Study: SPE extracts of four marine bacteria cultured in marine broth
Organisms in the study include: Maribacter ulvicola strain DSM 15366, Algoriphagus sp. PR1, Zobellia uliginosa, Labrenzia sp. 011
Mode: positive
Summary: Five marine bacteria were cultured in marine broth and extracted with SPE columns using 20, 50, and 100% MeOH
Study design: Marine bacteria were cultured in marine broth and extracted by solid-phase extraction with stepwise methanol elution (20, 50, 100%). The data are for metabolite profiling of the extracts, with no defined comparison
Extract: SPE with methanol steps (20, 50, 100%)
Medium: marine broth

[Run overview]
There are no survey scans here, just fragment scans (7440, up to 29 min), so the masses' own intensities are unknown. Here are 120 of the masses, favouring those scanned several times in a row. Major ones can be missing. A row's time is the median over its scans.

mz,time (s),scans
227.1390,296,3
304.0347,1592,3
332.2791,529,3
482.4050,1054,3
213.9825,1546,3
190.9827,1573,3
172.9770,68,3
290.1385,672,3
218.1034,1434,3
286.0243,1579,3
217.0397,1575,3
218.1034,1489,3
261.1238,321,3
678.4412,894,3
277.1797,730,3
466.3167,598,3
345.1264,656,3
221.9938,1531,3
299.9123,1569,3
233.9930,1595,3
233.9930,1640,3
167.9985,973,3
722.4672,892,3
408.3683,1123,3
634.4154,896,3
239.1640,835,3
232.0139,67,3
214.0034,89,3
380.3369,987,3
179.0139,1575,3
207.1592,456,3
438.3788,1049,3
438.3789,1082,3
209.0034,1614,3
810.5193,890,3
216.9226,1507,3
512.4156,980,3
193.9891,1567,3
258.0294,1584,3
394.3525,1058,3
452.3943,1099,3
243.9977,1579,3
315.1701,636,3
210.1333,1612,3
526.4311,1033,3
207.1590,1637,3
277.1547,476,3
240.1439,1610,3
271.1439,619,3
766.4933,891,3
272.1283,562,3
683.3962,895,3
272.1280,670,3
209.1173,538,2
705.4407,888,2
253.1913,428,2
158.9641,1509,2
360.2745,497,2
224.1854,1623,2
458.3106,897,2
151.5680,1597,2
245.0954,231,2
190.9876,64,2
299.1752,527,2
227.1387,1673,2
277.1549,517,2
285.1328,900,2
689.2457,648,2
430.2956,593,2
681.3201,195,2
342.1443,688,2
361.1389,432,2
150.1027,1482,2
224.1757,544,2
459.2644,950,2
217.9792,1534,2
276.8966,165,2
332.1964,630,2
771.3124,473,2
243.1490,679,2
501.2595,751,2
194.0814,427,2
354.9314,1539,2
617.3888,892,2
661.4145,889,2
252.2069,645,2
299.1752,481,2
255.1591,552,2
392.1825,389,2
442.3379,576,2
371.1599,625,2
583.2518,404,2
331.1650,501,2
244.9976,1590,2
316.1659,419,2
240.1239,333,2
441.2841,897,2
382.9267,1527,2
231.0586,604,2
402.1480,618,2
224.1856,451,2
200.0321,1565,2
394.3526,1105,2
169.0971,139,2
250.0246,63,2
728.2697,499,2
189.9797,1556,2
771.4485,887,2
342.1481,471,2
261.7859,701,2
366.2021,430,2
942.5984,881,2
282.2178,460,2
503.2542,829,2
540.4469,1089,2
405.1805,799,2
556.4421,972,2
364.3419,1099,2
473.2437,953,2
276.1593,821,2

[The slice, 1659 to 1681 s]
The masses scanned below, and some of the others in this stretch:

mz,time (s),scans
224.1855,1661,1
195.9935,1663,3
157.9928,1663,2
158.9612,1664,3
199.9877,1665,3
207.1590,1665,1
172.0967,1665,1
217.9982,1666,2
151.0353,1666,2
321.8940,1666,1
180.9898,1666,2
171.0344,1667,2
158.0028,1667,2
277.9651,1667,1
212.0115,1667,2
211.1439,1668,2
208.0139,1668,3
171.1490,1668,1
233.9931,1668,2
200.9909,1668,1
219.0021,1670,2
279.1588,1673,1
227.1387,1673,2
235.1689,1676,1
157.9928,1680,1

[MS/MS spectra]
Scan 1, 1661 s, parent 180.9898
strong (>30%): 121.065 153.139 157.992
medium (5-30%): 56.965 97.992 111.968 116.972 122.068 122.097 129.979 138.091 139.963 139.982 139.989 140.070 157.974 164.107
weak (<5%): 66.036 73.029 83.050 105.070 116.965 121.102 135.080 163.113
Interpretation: Likely inorganic or metal-containing ion.

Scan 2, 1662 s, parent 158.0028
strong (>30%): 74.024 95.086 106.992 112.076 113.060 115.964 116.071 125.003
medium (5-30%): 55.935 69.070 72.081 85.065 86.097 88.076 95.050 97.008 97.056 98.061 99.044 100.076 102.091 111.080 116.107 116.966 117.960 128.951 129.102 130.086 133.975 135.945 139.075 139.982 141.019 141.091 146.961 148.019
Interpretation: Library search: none. No formula scored well.

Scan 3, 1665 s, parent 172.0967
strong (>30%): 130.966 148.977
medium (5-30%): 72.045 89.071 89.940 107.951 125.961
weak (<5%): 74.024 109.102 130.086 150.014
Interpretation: Tentative composition C8H14NO3+. This spectrum alone may not be enough to confirm it. Some main peaks are unassigned, so the spectrum may be mixed.

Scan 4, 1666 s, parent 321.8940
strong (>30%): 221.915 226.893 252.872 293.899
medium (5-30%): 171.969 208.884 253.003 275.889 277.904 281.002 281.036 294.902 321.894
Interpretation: Likely inorganic or metal-containing ion.

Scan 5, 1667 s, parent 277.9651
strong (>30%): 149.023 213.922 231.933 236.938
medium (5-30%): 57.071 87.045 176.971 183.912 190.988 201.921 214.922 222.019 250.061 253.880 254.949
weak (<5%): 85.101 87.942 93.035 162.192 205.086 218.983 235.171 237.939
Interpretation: Tentative composition C9H6NNaO4PS+.

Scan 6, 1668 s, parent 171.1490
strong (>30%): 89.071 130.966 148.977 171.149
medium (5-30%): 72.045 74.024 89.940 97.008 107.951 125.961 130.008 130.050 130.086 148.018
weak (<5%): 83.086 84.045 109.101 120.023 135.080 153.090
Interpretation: Tentative composition C9H19N2O+. This spectrum alone may not be enough to confirm it. Some main peaks are unassigned, so the spectrum may be mixed.

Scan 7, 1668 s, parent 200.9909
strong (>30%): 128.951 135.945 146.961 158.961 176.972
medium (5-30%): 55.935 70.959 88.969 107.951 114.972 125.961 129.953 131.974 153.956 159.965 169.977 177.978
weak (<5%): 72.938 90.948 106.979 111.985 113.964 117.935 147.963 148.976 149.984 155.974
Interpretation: Likely inorganic or metal-containing ion.

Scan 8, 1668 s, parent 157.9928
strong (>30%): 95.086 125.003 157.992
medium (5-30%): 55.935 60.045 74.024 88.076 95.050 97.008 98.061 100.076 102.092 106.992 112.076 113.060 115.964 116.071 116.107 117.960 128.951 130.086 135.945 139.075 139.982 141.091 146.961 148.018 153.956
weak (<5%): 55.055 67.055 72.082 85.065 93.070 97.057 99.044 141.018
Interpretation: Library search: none. No formula scored well. Precursor loses H2O to 139.982.

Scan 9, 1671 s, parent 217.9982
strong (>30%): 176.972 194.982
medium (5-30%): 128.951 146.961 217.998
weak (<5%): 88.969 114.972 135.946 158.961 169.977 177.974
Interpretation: Likely inorganic or metal-containing ion.

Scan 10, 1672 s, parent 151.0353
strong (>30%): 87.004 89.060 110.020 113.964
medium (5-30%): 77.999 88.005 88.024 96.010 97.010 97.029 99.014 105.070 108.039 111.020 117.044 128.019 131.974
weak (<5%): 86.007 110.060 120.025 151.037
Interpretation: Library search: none. No formula scored well. Small ions: 97.029 C5H5O2+.

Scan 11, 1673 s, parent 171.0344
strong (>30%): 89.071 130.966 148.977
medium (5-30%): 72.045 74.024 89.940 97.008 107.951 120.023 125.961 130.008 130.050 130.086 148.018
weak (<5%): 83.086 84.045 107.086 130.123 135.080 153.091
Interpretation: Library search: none. No formula scored well.

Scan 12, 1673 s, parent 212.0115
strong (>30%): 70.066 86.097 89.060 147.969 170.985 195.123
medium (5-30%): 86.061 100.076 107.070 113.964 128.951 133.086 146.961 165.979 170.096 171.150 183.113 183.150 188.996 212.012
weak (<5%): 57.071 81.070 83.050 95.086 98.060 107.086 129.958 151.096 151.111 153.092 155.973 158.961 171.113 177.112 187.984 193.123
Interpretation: Likely metal adduct ion.

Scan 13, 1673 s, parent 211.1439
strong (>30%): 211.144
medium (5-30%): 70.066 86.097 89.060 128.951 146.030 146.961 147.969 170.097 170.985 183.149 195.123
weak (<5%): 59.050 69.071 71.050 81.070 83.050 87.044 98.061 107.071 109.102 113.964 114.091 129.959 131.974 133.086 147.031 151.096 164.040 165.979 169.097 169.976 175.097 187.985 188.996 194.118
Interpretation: C11H19N2O2+; most likely C11H18N2O2 as [M+H]+. No structure assigned.

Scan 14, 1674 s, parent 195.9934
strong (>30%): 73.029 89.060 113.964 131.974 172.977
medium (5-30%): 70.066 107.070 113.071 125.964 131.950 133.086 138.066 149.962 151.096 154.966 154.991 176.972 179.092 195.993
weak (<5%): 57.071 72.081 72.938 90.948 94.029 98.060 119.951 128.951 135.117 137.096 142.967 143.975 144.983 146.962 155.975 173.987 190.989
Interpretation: Likely inorganic or metal-containing ion.

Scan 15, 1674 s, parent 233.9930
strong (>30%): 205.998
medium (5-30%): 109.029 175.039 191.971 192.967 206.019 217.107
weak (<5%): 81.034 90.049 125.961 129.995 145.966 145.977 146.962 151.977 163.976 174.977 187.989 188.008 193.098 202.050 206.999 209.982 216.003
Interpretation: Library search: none. Candidate ion formulas, none certain: C3H10NO7P2+, score 0.09. Precursor loses CO to 205.998.

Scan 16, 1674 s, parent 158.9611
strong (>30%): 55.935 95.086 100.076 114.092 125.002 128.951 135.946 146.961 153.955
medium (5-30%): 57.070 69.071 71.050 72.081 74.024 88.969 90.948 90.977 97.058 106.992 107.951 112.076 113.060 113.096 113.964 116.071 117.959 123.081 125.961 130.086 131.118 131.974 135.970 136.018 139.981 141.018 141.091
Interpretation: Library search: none. No formula scored well. Precursor loses CH2O to 128.951.

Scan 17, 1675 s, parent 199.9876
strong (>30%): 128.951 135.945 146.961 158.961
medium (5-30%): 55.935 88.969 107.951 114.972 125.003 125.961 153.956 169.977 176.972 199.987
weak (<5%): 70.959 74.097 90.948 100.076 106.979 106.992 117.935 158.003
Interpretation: Likely inorganic or metal-containing ion.

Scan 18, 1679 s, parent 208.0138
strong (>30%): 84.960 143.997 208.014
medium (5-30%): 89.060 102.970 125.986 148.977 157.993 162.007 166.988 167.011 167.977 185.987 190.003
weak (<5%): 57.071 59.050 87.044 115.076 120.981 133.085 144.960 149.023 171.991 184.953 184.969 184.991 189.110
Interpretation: Likely calcium adduct ion: CaC5H9N2O3Na+.

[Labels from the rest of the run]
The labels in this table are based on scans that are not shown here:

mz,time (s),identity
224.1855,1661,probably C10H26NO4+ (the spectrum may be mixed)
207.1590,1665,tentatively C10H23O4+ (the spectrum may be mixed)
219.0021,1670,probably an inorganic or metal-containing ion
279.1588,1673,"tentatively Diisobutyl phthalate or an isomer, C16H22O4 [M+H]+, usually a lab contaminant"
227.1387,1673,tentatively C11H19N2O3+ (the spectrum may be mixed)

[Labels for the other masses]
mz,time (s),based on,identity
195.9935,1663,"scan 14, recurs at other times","probably an inorganic or metal-containing ion (perhaps background, or a peak's tail)"
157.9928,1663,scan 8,unassigned
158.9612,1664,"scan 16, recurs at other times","unassigned (perhaps background, or a peak's tail)"
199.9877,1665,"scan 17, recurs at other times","probably an inorganic or metal-containing ion (perhaps background, or a peak's tail)"
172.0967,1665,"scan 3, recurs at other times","tentatively C8H14NO3+ (the spectrum may be mixed) (perhaps background, or a peak's tail)"
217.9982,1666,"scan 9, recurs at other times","probably an inorganic or metal-containing ion (perhaps background, or a peak's tail)"
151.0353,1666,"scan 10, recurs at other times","unassigned (perhaps background, or a peak's tail)"
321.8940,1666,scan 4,probably an inorganic or metal-containing ion
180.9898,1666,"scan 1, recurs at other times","probably an inorganic or metal-containing ion (perhaps background, or a peak's tail)"
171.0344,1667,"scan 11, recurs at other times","unassigned (perhaps background, or a peak's tail)"
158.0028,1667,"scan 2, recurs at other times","unassigned (perhaps background, or a peak's tail)"
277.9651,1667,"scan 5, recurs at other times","tentatively C9H6NNaO4PS+ (perhaps background, or a peak's tail)"
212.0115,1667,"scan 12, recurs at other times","probably a metal adduct ion (perhaps background, or a peak's tail)"
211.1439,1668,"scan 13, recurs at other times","probably C11H18N2O2 [M+H]+ (perhaps background, or a peak's tail)"
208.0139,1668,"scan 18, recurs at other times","probably a calcium adduct ion (perhaps background, or a peak's tail)"
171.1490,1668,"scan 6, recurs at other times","tentatively C9H19N2O+ (the spectrum may be mixed) (perhaps background, or a peak's tail)"
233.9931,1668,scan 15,unassigned
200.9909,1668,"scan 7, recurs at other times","probably an inorganic or metal-containing ion (perhaps background, or a peak's tail)"
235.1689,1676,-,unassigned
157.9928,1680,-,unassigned